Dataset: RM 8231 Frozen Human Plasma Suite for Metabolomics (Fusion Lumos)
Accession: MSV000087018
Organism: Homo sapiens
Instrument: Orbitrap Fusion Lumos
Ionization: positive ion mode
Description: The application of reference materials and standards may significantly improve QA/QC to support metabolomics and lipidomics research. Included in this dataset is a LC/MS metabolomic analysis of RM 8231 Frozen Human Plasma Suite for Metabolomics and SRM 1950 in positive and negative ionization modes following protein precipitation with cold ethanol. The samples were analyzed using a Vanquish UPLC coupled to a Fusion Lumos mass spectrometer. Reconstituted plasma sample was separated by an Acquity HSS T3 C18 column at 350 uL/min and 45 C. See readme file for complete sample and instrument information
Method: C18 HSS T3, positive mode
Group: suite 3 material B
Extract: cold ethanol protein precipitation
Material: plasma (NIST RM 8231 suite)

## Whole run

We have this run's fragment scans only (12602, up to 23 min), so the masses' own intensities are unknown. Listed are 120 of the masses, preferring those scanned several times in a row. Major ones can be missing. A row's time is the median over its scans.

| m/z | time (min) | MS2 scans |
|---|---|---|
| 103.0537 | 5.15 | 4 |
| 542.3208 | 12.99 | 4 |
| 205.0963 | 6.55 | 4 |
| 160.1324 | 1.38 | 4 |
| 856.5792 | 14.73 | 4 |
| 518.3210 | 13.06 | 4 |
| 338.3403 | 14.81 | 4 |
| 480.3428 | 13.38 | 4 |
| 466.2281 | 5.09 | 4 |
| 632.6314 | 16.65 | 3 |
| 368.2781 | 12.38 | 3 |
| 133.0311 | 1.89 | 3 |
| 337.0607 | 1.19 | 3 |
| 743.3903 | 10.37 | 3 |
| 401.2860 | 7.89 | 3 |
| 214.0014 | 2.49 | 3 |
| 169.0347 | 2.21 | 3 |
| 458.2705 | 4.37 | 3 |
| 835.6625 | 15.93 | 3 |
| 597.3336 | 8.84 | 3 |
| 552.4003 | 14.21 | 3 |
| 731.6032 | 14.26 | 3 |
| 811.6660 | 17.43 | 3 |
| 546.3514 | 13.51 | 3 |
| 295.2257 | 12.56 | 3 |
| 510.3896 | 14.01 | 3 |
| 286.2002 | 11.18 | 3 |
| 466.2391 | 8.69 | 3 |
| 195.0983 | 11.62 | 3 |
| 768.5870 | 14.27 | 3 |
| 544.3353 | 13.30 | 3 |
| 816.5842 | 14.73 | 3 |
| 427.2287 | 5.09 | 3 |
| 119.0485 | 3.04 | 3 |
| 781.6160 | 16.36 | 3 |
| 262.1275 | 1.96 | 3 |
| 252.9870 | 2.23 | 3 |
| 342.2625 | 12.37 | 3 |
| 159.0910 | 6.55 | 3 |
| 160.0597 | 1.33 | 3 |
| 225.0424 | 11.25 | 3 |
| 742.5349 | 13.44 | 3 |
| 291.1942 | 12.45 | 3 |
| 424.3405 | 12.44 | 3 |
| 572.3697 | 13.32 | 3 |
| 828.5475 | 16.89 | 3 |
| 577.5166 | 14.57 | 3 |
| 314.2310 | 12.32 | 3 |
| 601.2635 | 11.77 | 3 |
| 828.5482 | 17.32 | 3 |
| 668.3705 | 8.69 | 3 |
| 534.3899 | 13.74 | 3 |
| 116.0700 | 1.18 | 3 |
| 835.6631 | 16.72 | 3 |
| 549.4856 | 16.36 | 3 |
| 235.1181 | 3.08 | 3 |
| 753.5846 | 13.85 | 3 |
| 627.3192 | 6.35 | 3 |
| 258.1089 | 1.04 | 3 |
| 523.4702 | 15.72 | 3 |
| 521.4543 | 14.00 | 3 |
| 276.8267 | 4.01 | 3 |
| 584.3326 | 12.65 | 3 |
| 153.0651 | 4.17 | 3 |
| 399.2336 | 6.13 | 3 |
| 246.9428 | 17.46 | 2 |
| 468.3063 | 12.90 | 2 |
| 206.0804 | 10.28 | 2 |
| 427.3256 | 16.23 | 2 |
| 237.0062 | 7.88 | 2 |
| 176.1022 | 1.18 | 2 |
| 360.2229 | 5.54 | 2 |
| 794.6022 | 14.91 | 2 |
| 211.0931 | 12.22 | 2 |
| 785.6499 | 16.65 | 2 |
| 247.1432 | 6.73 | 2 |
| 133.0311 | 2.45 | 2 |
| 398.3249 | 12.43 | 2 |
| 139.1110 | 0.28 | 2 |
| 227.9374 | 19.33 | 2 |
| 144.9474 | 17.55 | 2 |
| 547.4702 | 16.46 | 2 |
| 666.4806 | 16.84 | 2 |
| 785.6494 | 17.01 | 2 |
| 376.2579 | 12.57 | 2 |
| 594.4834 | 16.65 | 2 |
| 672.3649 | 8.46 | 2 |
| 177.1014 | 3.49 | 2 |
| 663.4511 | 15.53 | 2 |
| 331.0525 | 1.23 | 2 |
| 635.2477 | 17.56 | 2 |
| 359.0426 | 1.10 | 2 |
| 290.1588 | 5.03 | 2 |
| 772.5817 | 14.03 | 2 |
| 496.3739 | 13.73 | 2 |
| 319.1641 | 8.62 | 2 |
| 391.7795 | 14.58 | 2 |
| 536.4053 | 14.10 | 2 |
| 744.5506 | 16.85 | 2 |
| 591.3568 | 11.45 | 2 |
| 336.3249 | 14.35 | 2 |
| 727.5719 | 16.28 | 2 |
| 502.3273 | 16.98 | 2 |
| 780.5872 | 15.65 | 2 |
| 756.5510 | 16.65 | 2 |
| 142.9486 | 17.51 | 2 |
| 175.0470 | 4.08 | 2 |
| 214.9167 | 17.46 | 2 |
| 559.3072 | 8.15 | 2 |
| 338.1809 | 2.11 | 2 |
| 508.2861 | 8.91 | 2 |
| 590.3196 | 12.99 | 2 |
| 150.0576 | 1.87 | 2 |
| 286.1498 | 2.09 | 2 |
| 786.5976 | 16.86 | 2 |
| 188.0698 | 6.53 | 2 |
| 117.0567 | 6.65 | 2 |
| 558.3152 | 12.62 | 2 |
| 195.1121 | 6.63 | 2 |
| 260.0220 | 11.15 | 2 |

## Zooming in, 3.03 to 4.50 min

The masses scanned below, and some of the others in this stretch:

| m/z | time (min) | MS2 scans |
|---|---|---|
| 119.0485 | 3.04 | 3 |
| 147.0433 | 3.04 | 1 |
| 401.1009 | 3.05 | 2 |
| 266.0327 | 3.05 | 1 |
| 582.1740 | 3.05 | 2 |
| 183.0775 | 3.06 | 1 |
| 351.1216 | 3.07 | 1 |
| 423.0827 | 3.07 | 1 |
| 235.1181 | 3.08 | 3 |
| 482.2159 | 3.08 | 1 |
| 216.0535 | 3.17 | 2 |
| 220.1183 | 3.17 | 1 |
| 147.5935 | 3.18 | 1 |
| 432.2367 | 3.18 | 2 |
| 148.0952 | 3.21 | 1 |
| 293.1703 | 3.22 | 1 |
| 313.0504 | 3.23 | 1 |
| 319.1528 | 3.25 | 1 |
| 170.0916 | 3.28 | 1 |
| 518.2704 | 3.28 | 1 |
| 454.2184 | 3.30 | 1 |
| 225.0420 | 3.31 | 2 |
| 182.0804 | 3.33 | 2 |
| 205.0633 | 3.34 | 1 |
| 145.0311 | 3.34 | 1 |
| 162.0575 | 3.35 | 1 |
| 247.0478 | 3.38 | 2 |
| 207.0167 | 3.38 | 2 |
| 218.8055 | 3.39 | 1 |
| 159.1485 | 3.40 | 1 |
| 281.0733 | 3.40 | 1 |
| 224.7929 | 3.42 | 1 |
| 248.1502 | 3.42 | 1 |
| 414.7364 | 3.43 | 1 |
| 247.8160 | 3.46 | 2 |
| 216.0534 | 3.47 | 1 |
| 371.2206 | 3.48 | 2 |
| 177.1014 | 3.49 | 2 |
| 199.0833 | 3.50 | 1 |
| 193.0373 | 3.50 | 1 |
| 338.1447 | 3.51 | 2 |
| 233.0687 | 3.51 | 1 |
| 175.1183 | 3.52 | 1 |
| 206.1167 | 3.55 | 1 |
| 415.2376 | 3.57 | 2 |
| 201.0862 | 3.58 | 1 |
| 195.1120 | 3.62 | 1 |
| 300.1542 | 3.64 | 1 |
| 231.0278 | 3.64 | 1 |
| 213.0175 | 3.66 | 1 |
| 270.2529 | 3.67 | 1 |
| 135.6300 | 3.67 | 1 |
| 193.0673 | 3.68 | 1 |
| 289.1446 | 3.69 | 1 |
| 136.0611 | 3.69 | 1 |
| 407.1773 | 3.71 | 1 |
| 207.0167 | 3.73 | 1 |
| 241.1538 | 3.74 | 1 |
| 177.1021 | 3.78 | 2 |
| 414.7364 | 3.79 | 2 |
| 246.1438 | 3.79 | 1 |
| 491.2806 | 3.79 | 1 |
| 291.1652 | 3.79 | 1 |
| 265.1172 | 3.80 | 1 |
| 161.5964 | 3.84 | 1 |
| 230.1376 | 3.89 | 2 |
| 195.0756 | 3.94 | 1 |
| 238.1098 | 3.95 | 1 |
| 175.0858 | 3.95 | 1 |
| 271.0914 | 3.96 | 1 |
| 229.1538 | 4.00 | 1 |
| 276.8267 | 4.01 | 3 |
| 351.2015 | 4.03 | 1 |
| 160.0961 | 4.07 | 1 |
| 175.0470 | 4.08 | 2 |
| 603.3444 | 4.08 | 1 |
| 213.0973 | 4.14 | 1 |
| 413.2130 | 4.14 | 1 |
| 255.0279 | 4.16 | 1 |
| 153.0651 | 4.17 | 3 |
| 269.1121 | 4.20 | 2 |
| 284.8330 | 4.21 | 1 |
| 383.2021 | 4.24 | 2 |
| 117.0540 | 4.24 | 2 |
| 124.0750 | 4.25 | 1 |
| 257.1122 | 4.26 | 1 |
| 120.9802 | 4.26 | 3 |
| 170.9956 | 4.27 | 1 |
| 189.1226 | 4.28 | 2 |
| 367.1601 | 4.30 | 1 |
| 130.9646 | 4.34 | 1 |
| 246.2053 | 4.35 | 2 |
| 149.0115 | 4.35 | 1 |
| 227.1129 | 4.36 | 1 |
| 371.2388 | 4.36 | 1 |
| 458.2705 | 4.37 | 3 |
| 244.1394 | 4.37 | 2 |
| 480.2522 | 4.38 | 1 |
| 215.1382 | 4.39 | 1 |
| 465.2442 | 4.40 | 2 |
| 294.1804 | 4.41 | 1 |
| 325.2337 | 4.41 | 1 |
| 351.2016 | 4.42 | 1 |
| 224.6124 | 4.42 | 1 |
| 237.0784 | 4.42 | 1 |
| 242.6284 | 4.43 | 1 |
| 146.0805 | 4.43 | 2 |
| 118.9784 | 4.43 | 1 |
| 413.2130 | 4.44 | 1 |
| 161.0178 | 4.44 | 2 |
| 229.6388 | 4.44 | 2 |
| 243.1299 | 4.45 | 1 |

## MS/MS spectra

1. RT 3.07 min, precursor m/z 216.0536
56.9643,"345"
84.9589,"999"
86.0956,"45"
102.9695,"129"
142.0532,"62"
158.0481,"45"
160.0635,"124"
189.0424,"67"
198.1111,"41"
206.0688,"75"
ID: Probably not a sample metabolite as such: calcium adduct ion, CaC7H14NO4+.

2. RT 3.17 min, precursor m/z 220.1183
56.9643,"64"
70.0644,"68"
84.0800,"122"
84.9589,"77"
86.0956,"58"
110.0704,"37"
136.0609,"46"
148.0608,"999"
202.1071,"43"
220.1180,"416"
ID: Ion formula C10H14N5O+; adduct and structure open.
Peaks:
70.0644 = C4H8N+
84.0800 = C5H10N+
136.0609 = C5H6N5+ loss of C5H8O
148.0608 = C6H6N5+ loss of C4H8O
202.1071 = C10H12N5+ loss of H2O
220.1180 = precursor

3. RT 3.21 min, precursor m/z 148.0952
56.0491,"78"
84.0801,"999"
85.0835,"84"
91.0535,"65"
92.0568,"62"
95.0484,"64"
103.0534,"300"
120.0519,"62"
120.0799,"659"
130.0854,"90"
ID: Losses from the precursor: CH2O2 + H2O to 84.0801. Fragments with one fitting formula: 130.0854 C6H12NO2+, 84.0801 C5H10N+, 56.0491 C3H6N+. Possible markers: 84.0801 (lysine or pipecolate immonium).

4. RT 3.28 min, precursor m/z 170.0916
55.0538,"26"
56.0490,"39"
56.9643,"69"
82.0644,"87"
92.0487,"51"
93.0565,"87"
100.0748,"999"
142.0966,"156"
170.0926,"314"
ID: C7H12N3O2+; most likely C7H11N3O2 as [M+H]+. No structure assigned.
Peaks:
82.0644 = C5H8N+ loss of C2H4N2O2
92.0487 = C6H6N+ loss of CH6N2O2
100.0748 = C5H10NO+ loss of C2H2N2O
142.0966 = C6H12N3O+ loss of CO
170.0926 = precursor
Possible structures for C7H11N3O2 [M+H]+ (probability):
COC1CC2C(=O)N=C(N)N2C1 (46%)
none of these (54%)

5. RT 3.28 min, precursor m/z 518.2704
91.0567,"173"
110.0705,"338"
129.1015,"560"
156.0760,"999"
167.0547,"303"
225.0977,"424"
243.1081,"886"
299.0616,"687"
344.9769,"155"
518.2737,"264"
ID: C24H36N7O6+; most likely C24H35N7O6 as [M+H]+. No structure assigned.
Peaks:
110.0705 = C5H8N3+
129.1015 = C6H13N2O+
156.0760 = C6H10N3O2+
225.0977 = C11H15NO4+•
243.1081 = C11H17NO5+•
299.0616 = C13H9N5O4+•
518.2737 = precursor
Possible structures for C24H35N7O6 [M+H]+ (probability):
NCCCCC(NC(=O)C(N)Cc1ccccc1)C(=O)NC(CO)C(=O)NC(Cc1cnc[nH]1)C(=O)O (in silico) (17%)
none of these (83%)

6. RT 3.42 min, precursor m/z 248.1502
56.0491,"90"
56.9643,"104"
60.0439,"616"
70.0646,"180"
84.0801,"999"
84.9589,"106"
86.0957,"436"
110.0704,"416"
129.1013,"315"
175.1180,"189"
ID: Fragments with one fitting formula: 129.1013 C6H13N2O+, 110.0704 C5H8N3+, 86.0957 C5H12N+, 84.0801 C5H10N+, 70.0646 C4H8N+, 60.0439 C2H6NO+, 56.0491 C3H6N+. Possible markers: 110.0704 (histidine immonium), 86.0957 (leucine or isoleucine immonium), 84.0801 (lysine or pipecolate immonium).

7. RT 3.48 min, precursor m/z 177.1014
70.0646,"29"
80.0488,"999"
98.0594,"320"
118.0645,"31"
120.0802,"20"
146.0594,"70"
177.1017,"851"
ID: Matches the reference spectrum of cotinine. Formula C10H12N2O, ion [M+H]+, structure c1ccncc1C1CCC(=O)N1C.
Peaks:
70.0646 = C4H8N+ pyrrolinium (proline/pyrrolidine immonium)
80.0488 = C5H6N+ loss of C5H7NO
98.0594 = C5H8NO+ loss of C5H5N
118.0645 = C8H8N+ loss of C2H5NO
120.0802 = C8H10N+ loss of C2H3NO
146.0594 = C9H8NO+ loss of CH5N
177.1017 = precursor

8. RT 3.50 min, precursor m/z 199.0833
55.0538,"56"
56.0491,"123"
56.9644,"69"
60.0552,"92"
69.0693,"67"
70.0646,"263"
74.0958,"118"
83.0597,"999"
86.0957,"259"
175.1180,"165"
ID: Elutes with scan 7, and together they fit one molecule, C10H12N2O, as [M+H]+ there and [M+Na]+ here. The ion is then C10H12N2NaO+.
Peaks:
55.0538 = C4H7+
56.0491 = C3H6N+
69.0693 = C5H9+
70.0646 = C4H8N+
83.0597 = C4H7N2+

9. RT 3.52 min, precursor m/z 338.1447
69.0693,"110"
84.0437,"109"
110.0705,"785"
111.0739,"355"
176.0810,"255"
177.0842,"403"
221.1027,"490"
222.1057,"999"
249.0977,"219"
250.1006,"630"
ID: Ion formula C14H20N5O5+; adduct and structure open.
Peaks:
69.0693 = C5H9+
84.0437 = C4H6NO+
110.0705 = C5H8N3+
176.0810 = C9H10N3O+
221.1027 = C12H15NO3+•

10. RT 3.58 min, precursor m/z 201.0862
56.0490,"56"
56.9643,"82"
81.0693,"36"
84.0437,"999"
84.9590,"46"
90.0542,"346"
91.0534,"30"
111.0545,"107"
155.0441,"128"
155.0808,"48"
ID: Ion formula C8H13N2O4+; adduct and structure open. Likely class: Carboxylic acids and derivatives.
Peaks:
56.0490 = C3H6N+
84.0437 = C4H6NO+
90.0542 = C3H8NO2+
111.0545 = C5H7N2O+ loss of C3H6O3
155.0441 = C6H7N2O3+ loss of C2H6O
155.0808 = C7H11N2O2+ loss of CH2O2
Possible structures (probability):
r-glutamyl alanine, CC(NC(=O)C(N)CCC(=O)O)C(=O)O as [M+H-H2O]+ (24%)
2-[[(2S)-5-oxopyrrolidine-2-carbonyl]amino]propanoic acid, CC(NC(=O)C1CCC(=O)N1)C(=O)O as [M+H]+ (3%)
none of these (73%)

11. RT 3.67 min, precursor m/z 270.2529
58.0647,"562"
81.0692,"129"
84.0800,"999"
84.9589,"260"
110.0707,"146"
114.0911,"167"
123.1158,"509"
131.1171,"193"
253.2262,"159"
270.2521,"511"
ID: C15H32N3O+; most likely C15H31N3O as [M+H]+. No structure assigned.
Peaks:
58.0647 = C3H8N+
81.0692 = C6H9+
84.0800 = C5H10N+
110.0707 = C5H8N3+
114.0911 = C6H12NO+
123.1158 = C9H15+
131.1171 = C6H15N2O+
253.2262 = C15H29N2O+ loss of NH3
270.2521 = precursor
Possible structures for C15H31N3O [M+H]+ (probability):
6-amino-N-(2,2,6,6-tetramethylpiperidin-4-yl)hexanamide, CC1(C)CC(NC(=O)CCCCCN)CC(C)(C)N1 (28%)
none of these (72%)

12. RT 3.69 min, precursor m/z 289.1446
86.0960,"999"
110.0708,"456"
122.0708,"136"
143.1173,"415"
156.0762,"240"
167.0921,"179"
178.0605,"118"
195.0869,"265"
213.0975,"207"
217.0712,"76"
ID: Fragments with one fitting formula: 122.0708 C6H8N3+, 110.0708 C5H8N3+, 86.0960 C5H12N+. Possible markers: 110.0708 (histidine immonium), 86.0960 (leucine or isoleucine immonium).

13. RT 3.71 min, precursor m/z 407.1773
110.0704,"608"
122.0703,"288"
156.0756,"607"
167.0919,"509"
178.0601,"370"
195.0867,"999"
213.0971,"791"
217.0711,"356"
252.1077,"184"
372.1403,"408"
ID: C16H23N8O5+; most likely C16H22N8O5 as [M+H]+. No structure assigned.
Peaks:
110.0704 = C5H8N3+
122.0703 = C6H8N3+
156.0756 = C6H10N3O2+
167.0919 = C7H11N4O+
178.0601 = C8H8N3O2+
195.0867 = C8H11N4O2+
213.0971 = C8H13N4O3+
217.0711 = C10H9N4O2+
252.1077 = C10H14N5O3+
Possible structures for C16H22N8O5 [M+H]+ (probability):
NC(Cc1cnc[nH]1)C(=O)NCC(=O)NC(Cc1cnc[nH]1)C(=O)NCC(=O)O (11%)
NCC(=O)NC(Cc1cnc[nH]1)C(=O)NCC(=O)NC(Cc1cnc[nH]1)C(=O)O (in silico) (3%)
NC(Cc1cnc[nH]1)C(=O)NCC(=O)NCC(=O)NC(Cc1cnc[nH]1)C(=O)O (in silico) (3%)
none of these (83%)

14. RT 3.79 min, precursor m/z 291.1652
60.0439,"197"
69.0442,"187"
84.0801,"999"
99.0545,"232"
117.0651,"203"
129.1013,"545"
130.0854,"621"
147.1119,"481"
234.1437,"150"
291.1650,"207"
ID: Ion formula C11H23N4O5+; adduct and structure open.
Peaks:
60.0439 = C2H6NO+
69.0442 = C3H5N2+
84.0801 = C5H10N+
99.0545 = C4H7N2O+
117.0651 = C4H9N2O2+
129.1013 = C6H13N2O+
130.0854 = C6H12NO2+
147.1119 = C6H15N2O2+
234.1437 = C9H20N3O4+ loss of C2H3NO
291.1650 = precursor

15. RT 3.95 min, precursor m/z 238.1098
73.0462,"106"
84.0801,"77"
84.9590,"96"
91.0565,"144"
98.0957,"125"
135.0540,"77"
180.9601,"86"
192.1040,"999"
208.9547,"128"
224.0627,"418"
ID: C9H20NO4S+; most likely C9H19NO4S as [M+H]+. No structure assigned. Likely class: Carboxylic acids and derivatives.
Peaks:
84.0801 = C5H10N+
91.0565 = C4H11S+
98.0957 = C6H12N+
192.1040 = C8H18NO2S+ loss of CH2O2
Possible structures for C9H19NO4S [M+H]+ (probability):
2-(2-ethylsulfonylethylamino)-3-methylbutanoic acid, CCS(=O)(=O)CCNC(C(=O)O)C(C)C (18%)
none of these (82%)

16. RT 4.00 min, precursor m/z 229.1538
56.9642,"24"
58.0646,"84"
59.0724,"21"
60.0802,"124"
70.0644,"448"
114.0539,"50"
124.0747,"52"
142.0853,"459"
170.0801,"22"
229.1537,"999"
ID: Ion formula C11H21N2O3+; adduct and structure open. Likely class: Carboxylic acids and derivatives.
Peaks:
58.0646 = C3H8N+
60.0802 = C3H10N+
70.0644 = C4H8N+
114.0539 = C5H8NO2+
124.0747 = C7H10NO+
142.0853 = C7H12NO2+ loss of C4H9NO
170.0801 = C8H12NO3+ loss of C3H9N
229.1537 = precursor

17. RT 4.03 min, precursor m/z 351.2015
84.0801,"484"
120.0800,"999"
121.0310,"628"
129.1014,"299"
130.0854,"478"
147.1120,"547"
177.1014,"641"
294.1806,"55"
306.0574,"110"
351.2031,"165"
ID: C17H27N4O4+; most likely C17H26N4O4 as [M+H]+. No structure assigned.
Peaks:
84.0801 = C5H10N+
120.0800 = C8H10N+
129.1014 = C6H13N2O+
130.0854 = C6H12NO2+
147.1120 = C6H15N2O2+
177.1014 = C10H13N2O+
351.2031 = precursor
Possible structures for C17H26N4O4 [M+H]+ (probability):
glycylphenylalanyllysine, NCCCCC(NC(=O)C(Cc1ccccc1)NC(=O)CN)C(=O)O (55%)
none of these (45%)

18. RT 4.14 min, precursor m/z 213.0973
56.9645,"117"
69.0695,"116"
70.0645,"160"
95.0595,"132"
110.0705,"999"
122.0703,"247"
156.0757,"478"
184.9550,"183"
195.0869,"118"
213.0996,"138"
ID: Likely Gly-his, NCC(=O)NC(Cc1cnc[nH]1)C(=O)O or a close isomer (C8H12N4O3, [M+H]+). Likely class: Carboxylic acids and derivatives.
Peaks:
69.0695 = C5H9+
70.0645 = C4H8N+
95.0595 = C5H7N2+
110.0705 = C5H8N3+
122.0703 = C6H8N3+ loss of C2H5NO3
156.0757 = C6H10N3O2+ loss of C2H3NO
195.0869 = C8H11N4O2+ loss of H2O

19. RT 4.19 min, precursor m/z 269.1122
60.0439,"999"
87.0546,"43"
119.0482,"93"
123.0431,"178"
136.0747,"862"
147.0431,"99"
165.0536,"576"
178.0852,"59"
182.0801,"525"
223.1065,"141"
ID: Putatively Ser-Tyr (C12H16N2O5, [M+H]+): NC(CO)C(=O)NC(Cc1ccc(O)cc1)C(=O)O. Class: Carboxylic acids and derivatives.
Peaks:
60.0439 = C2H6NO+
87.0546 = C3H7N2O+
119.0482 = C8H7O+
123.0431 = C7H7O2+
136.0747 = C8H10NO+ tyrosine immonium
147.0431 = C9H7O2+
165.0536 = C9H9O3+
178.0852 = C10H12NO2+ loss of C2H5NO3
182.0801 = C9H12NO3+ loss of C3H5NO2
223.1065 = C11H15N2O3+ loss of CH2O2

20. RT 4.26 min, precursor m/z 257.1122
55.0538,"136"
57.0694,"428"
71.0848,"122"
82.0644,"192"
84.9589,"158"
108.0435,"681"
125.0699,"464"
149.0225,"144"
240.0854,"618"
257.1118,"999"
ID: C11H17N2O5+; most likely C11H16N2O5 as [M+H]+. No structure assigned.
Peaks:
55.0538 = C4H7+
57.0694 = C4H9+
71.0848 = C5H11+
82.0644 = C5H8N+
108.0435 = C6H6NO+
125.0699 = C6H9N2O+
149.0225 = C8H5O3+
240.0854 = C11H14NO5+ loss of NH3
257.1118 = precursor
Possible structures for C11H16N2O5 [M+H]+ (probability):
1-(beta-Ribofuranosyl)-1,4-dihydronicotinamide, NC(=O)C1=CN(C2OC(CO)C(O)C2O)C=CC1 (49%)
O=C(NC1OC(CO)C(O)C1O)C1=CN=CCC1 (4%)
NC(=O)C1=CN(C2(O)COC(CO)C2O)C=CC1 (3%)
none of these (44%)

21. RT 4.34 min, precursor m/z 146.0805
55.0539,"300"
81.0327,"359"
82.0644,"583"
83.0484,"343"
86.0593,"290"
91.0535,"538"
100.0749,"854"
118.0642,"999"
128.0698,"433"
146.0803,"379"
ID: Best ion formula, uncertain: C6H12NO3+.
Peaks:
55.0539 = C4H7+ loss of C2H5NO3
81.0327 = C5H5O+
82.0644 = C5H8N+ loss of CH2O2 + H2O
83.0484 = C5H7O+ loss of CH5NO2
86.0593 = C4H8NO+ loss of C2H4O2
100.0749 = C5H10NO+ loss of CH2O2
128.0698 = C6H10NO2+ loss of H2O
146.0803 = precursor

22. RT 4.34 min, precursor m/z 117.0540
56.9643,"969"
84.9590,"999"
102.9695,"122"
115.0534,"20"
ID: Best ion formula, uncertain: C5H9O3+. This spectrum alone may not be enough to confirm it. Some main peaks are unassigned, so the spectrum may be mixed.

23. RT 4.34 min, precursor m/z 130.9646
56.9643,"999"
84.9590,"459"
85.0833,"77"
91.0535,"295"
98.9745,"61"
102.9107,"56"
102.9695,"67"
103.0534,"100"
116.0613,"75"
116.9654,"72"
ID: Probably not a sample metabolite as such: calcium adduct ion, CaC2H3O4+. This scan alone may not settle the call.

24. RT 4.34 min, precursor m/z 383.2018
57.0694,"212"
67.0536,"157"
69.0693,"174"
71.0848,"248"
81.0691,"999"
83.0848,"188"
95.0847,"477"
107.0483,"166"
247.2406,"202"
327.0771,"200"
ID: Fragments with one fitting formula: 107.0483 C7H7O+, 95.0847 C7H11+, 83.0848 C6H11+, 81.0691 C6H9+, 71.0848 C5H11+, 69.0693 C5H9+, 67.0536 C5H7+, 57.0694 C4H9+. Tentative formulas, best first: C24H31O2S+, score 0.13.

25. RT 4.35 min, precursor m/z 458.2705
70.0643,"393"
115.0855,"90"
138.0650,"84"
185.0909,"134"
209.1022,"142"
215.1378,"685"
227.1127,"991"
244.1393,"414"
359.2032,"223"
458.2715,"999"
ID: Fragments with one fitting formula: 138.0650 C6H8N3O+, 115.0855 C5H11N2O+, 70.0643 C4H8N+. Possible markers: 70.0643 (proline immonium).

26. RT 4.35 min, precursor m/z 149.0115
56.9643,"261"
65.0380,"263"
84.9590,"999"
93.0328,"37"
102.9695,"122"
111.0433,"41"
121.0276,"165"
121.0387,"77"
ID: Losses from the precursor: C2H6O to 102.9695.

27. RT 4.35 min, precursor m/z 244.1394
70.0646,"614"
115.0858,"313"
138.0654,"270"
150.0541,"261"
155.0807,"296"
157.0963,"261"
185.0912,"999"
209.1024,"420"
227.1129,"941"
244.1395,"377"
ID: Ion formula C9H18N5O3+; adduct and structure open. Possibly formed in the source.
Peaks:
70.0646 = C4H8N+
115.0858 = C5H11N2O+
138.0654 = C6H8N3O+
155.0807 = C7H11N2O2+ loss of C2H7N3O
157.0963 = C7H13N2O2+ loss of C2H5N3O
185.0912 = C8H13N2O3+ loss of CH5N3
209.1024 = C9H13N4O2+ loss of H2O + NH3
227.1129 = C9H15N4O3+ loss of NH3
244.1395 = precursor

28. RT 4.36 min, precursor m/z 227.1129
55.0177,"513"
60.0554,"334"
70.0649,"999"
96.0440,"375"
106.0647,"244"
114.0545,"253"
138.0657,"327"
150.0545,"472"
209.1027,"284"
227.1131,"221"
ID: Ion formula C9H15N4O3+; adduct and structure open. Possibly formed in the source.
Peaks:
55.0177 = C3H3O+
70.0649 = C4H8N+
96.0440 = C5H6NO+
106.0647 = C7H8N+
114.0545 = C5H8NO2+
138.0657 = C6H8N3O+ loss of C3H7NO2
150.0545 = C8H8NO2+ loss of CH7N3O
227.1131 = precursor

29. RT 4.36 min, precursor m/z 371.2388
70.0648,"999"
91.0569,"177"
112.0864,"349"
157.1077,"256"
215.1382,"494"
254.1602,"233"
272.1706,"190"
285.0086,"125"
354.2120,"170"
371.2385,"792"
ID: C16H31N6O4+; most likely C16H30N6O4 as [M+H]+. No structure assigned. Likely class: Carboxylic acids and derivatives.
Peaks:
70.0648 = C4H8N+
112.0864 = C5H10N3+
157.1077 = C6H13N4O+
215.1382 = C10H19N2O3+
354.2120 = C16H28N5O4+ loss of NH3
371.2385 = precursor
Possible structures for C16H30N6O4 [M+H]+ (probability):
Arg-Pro-Val, CC(C)C(NC(=O)C1CCCN1C(=O)C(N)CCCN=C(N)N)C(=O)O (47%)
none of these (53%)

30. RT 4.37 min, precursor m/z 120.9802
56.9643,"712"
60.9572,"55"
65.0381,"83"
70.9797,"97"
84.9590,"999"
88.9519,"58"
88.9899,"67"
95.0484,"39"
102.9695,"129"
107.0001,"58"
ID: Probably not a sample metabolite as such: calcium adduct ion, CaCH5O4+.

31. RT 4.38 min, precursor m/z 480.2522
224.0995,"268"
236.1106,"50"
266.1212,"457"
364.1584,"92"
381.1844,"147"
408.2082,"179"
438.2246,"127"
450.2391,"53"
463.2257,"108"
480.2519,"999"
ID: C19H35N7NaO6+; most likely C19H35N7O6 as [M+Na]+. No structure assigned. Likely class: Polypeptides.
Peaks:
224.0995 = C8H15N3NaO3+
266.1212 = C9H17N5NaO3+
364.1584 = C16H22N5O5+
381.1844 = C16H25N6O5+
450.2391 = C18H33N7NaO5+ loss of CH2O
480.2519 = precursor
Possible structures for C19H35N7O6 [M+Na]+ (probability):
CC(C)C(NC(=O)C1CCCN1C(=O)C(CCCNC(=N)N)NC(=O)C(N)CO)C(=O)O (in silico) (18%)
none of these (82%)

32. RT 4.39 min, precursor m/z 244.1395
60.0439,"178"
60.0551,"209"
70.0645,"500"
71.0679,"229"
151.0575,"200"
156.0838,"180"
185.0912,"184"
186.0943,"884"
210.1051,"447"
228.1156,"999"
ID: Ion formula C9H18N5O3+; adduct and structure open. This scan alone may not settle the call. Some main peaks are unassigned, so the spectrum may be mixed.

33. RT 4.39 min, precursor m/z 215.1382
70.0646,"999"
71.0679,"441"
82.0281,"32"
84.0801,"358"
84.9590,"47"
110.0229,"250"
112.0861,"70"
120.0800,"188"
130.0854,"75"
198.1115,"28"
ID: Ion formula C10H19N2O3+; adduct and structure open. Likely class: Carboxylic acids and derivatives. Possibly formed in the source.
Peaks:
70.0646 = C4H8N+
84.0801 = C5H10N+
110.0229 = C5H4NO2+
120.0800 = C8H10N+
130.0854 = C6H12NO2+ loss of C4H7NO

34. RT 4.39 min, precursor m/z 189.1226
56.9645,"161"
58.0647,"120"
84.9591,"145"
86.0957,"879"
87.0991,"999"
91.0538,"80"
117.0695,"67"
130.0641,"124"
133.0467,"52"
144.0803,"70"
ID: Ion formula C8H17N2O3+; adduct and structure open. Some main peaks are unassigned, so the spectrum may be mixed.

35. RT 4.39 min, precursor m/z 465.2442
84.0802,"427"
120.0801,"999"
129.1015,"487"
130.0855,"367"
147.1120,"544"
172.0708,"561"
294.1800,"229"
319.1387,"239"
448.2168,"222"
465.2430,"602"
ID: C21H33N6O6+; most likely C21H32N6O6 as [M+H]+. No structure assigned. Likely class: Polypeptides.
Peaks:
84.0802 = C5H10N+
120.0801 = C8H10N+
129.1015 = C6H13N2O+
130.0855 = C6H12NO2+
147.1120 = C6H15N2O2+
172.0708 = C6H10N3O3+
448.2168 = C21H30N5O6+ loss of NH3
465.2430 = precursor
Possible structures for C21H32N6O6 [M+H]+ (probability):
NCCCCC(NC(=O)C(Cc1ccccc1)NC(=O)CNC(=O)C(N)CC(N)=O)C(=O)O (in silico) (21%)
none of these (79%)

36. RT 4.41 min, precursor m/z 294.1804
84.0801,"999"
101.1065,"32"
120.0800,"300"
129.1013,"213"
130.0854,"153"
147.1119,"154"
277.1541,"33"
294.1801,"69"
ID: Ion formula C15H24N3O3+; adduct and structure open. Likely class: Carboxylic acids and derivatives. Possibly formed in the source.
Peaks:
84.0801 = C5H10N+
120.0800 = C8H10N+
129.1013 = C6H13N2O+
130.0854 = C6H12NO2+
147.1119 = C6H15N2O2+
294.1801 = precursor

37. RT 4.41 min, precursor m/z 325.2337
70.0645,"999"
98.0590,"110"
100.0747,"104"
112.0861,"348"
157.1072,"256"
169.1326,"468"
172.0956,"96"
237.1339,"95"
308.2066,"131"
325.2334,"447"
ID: C15H29N6O2+; most likely C15H28N6O2 as [M+H]+. No structure assigned. Likely class: Carboxylic acids and derivatives.
Peaks:
70.0645 = C4H8N+
98.0590 = C5H8NO+
100.0747 = C5H10NO+
112.0861 = C5H10N3+
157.1072 = C6H13N4O+
169.1326 = C9H17N2O+
308.2066 = C15H26N5O2+ loss of NH3
325.2334 = precursor
Possible structures for C15H28N6O2 [M+H]+ (probability):
NC(N)=NCCCC(N)C(=O)N1CCCC1C(=O)N1CCCC1 (in silico) (14%)
none of these (86%)

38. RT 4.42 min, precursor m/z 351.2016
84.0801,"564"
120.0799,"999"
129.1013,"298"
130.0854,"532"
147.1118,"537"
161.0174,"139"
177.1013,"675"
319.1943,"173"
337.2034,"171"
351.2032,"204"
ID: C17H27N4O4+; most likely C17H26N4O4 as [M+H]+. No structure assigned.
Peaks:
84.0801 = C5H10N+
120.0799 = C8H10N+
129.1013 = C6H13N2O+
130.0854 = C6H12NO2+
147.1118 = C6H15N2O2+
177.1013 = C10H13N2O+
351.2032 = precursor
Possible structures for C17H26N4O4 [M+H]+ (probability):
glycylphenylalanyllysine, NCCCCC(NC(=O)C(Cc1ccccc1)NC(=O)CN)C(=O)O (56%)
none of these (44%)

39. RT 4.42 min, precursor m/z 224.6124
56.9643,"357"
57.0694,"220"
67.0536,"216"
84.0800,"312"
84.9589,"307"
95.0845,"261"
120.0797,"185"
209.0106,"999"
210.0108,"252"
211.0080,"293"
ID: No annotation.

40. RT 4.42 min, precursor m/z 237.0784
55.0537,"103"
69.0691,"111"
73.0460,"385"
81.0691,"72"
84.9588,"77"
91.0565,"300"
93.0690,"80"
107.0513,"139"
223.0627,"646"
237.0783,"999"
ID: Likely siloxane background ion.

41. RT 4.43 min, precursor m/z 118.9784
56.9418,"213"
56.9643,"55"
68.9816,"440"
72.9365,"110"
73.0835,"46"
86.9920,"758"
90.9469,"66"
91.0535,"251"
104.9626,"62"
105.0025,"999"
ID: Probably not a sample metabolite as such: iron adduct ion, FeC2H7O2+. This scan alone may not settle the call.

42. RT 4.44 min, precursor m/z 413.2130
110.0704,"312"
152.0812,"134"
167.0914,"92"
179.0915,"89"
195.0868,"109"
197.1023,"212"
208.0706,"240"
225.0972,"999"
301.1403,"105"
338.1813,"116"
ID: C17H29N6O6+; most likely C17H28N6O6 as [M+H]+. No structure assigned. Likely class: Polypeptides.
Peaks:
110.0704 = C5H8N3+
152.0812 = C7H10N3O+
167.0914 = C7H11N4O+
179.0915 = C8H11N4O+
195.0868 = C8H11N4O2+
197.1023 = C8H13N4O2+
208.0706 = C9H10N3O3+
225.0972 = C9H13N4O3+
301.1403 = C16H19N3O3+•
Possible structures for C17H28N6O6 [M+H]+ (probability):
CC(C)CC(NC(=O)C(Cc1cnc[nH]1)NC(=O)C(N)CO)C(=O)NCC(=O)O (in silico) (6%)
CCC(C)C(NC(=O)C(Cc1cnc[nH]1)NC(=O)C(N)CO)C(=O)NCC(=O)O (in silico) (5%)
none of these (89%)

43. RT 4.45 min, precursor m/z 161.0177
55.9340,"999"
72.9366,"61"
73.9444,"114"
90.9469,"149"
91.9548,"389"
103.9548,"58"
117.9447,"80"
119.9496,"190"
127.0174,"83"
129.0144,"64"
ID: Likely inorganic or metal-containing ion.

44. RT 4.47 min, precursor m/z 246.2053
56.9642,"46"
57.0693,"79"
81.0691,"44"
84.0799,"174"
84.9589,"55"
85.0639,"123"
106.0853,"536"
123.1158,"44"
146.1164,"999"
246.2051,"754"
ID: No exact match. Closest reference: 4-Hydroxy-1-(2-hydroxyethyl)-2,2,6,6-tetramethylpiperidine, CC1(C)CC(O)CC(C)(C)N1CCO ([M+H]+ 202.1802), shifted by +44.0262 (+C2H4O). That gives C13H27NO3 ([M+H]+). The link is tentative.
Peaks:
57.0693 = C4H9+
81.0691 = C6H9+
84.0799 = C5H10N+
85.0639 = C5H9O+
106.0853 = C4H12NO2+
123.1158 = C9H15+
146.1164 = C7H16NO2+
246.2051 = precursor

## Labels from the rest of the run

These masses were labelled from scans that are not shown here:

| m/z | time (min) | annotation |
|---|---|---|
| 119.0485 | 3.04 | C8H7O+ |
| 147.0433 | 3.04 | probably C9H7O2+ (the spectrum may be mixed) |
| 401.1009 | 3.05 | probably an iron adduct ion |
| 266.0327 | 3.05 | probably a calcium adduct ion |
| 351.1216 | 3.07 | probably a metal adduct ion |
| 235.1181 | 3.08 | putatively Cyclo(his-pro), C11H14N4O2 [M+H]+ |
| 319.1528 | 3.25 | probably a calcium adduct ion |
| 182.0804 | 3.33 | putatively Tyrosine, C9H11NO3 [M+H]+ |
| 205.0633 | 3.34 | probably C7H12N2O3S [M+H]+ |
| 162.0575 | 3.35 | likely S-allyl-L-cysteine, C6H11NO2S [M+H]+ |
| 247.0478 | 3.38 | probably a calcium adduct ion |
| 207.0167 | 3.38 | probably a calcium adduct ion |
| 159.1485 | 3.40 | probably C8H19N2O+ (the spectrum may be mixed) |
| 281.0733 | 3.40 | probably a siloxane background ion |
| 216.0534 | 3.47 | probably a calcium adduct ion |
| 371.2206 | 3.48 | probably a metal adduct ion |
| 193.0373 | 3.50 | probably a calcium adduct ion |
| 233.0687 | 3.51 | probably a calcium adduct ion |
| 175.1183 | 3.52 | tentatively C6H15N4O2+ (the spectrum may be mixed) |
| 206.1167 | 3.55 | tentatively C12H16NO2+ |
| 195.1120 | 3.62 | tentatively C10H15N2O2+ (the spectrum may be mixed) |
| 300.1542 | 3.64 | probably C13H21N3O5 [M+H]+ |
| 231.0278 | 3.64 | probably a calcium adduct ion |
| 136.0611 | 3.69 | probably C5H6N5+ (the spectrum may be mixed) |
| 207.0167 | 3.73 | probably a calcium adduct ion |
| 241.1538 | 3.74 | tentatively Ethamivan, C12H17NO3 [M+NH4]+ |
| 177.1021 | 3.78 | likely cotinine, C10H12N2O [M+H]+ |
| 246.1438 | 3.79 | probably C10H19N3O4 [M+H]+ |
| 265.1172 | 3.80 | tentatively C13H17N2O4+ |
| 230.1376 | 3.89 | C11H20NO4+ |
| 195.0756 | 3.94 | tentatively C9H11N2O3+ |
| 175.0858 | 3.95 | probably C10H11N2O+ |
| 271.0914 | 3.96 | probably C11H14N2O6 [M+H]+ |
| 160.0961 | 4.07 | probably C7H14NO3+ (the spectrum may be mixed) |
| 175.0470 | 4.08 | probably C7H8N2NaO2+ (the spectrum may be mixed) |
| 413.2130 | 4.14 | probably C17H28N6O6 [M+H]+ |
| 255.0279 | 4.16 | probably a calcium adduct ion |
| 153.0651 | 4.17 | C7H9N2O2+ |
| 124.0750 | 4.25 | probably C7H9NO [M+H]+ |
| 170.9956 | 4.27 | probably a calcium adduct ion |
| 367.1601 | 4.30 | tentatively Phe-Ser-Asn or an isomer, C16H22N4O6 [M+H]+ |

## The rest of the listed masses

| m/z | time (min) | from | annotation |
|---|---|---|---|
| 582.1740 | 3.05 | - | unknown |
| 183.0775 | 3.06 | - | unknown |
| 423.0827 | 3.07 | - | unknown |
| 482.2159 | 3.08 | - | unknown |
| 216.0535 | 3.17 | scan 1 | probably a calcium adduct ion |
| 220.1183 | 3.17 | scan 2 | C10H14N5O+ |
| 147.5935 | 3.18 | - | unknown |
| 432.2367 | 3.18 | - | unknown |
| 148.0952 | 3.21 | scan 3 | unknown |
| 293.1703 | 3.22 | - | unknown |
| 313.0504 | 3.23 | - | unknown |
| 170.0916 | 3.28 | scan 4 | probably C7H11N3O2 [M+H]+ |
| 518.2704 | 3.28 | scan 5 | probably C24H35N7O6 [M+H]+ |
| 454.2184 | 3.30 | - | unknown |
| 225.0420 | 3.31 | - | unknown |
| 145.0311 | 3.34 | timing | probably [M+H-NH3]+ of the molecule that gives 162.0575 (likely S-allyl-L-cysteine) |
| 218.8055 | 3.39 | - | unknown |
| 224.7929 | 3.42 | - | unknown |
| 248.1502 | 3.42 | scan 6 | unknown |
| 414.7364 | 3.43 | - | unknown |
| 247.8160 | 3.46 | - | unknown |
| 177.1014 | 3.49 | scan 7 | putatively cotinine, C10H12N2O [M+H]+ |
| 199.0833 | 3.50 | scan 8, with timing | probably [M+Na]+ of the molecule that gives 177.1014 (putatively cotinine) |
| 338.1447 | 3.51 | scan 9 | C14H20N5O5+ |
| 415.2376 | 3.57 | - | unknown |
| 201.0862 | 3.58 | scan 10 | C8H13N2O4+ |
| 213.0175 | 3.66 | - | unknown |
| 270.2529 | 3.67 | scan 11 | probably C15H31N3O [M+H]+ |
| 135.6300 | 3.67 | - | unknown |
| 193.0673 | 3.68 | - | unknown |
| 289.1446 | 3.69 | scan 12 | unknown |
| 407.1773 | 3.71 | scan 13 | probably C16H22N8O5 [M+H]+ |
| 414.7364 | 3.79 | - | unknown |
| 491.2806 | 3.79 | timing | probably [2M+H]+ of the molecule that gives 246.1438 (C10H19N3O4) |
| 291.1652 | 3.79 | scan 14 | C11H23N4O5+ |
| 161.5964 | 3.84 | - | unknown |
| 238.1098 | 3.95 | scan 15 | probably C9H19NO4S [M+H]+ |
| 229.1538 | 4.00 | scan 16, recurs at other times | C11H21N2O3+ (perhaps background, or a peak's tail) |
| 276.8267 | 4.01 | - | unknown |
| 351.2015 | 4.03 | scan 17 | probably C17H26N4O4 [M+H]+ |
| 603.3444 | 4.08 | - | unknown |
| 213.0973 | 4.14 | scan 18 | likely Gly-his or an isomer, C8H12N4O3 [M+H]+ |
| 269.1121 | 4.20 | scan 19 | putatively Ser-Tyr, C12H16N2O5 [M+H]+ |
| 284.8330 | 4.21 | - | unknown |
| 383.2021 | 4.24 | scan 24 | unknown |
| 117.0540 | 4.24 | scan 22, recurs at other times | tentatively C5H9O3+ (the spectrum may be mixed) (perhaps background, or a peak's tail) |
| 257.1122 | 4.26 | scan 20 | probably C11H16N2O5 [M+H]+ |
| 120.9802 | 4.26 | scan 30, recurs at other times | probably a calcium adduct ion (perhaps background, or a peak's tail) |
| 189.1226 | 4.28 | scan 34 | probably C8H17N2O3+ (the spectrum may be mixed) |
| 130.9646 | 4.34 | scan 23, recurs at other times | probably a calcium adduct ion (perhaps background, or a peak's tail) |
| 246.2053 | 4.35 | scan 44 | probably C13H27NO3 [M+H]+ |
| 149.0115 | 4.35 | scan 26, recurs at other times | unknown (perhaps background, or a peak's tail) |
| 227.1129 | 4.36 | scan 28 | C9H15N4O3+ |
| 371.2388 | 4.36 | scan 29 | probably C16H30N6O4 [M+H]+ |
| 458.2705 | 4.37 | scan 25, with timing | probably [M+H]+ of the molecule that gives 480.2522 (C19H35N7O6) |
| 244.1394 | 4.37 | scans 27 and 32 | C9H18N5O3+ |
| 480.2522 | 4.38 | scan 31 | probably C19H35N7O6 [M+Na]+ |
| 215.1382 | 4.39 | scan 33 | C10H19N2O3+ |
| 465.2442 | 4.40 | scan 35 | probably C21H32N6O6 [M+H]+ |
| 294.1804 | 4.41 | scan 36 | C15H24N3O3+ |
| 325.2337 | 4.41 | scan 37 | probably C15H28N6O2 [M+H]+ |
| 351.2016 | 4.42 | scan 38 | probably C17H26N4O4 [M+H]+ |
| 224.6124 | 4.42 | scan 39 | unknown |
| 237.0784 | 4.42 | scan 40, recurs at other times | probably a siloxane background ion (perhaps background, or a peak's tail) |
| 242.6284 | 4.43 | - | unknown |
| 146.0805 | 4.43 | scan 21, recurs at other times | tentatively C6H12NO3+ (perhaps background, or a peak's tail) |
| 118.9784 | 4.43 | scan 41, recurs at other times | probably an iron adduct ion (perhaps background, or a peak's tail) |
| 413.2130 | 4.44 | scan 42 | probably C17H28N6O6 [M+H]+ |
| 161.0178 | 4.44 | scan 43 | probably an inorganic or metal-containing ion |
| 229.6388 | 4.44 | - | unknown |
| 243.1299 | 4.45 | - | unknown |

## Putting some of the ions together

- At 3.35 min, 2 masses probably come from one molecule, likely S-allyl-L-cysteine (C6H11NO2S): 162.0575 [M+H]+ and 145.0311 [M+H-NH3]+.
- At 3.49 min, 2 masses probably come from one molecule, putatively cotinine (C10H12N2O): 177.1014 [M+H]+ and 199.0833 [M+Na]+.
- At 3.79 min, 2 masses probably come from one molecule, C10H19N3O4: 246.1438 [M+H]+ and 491.2806 [2M+H]+.
- At 4.38 min, 2 masses probably come from one molecule, C19H35N7O6: 480.2522 [M+Na]+ and 458.2705 [M+H]+.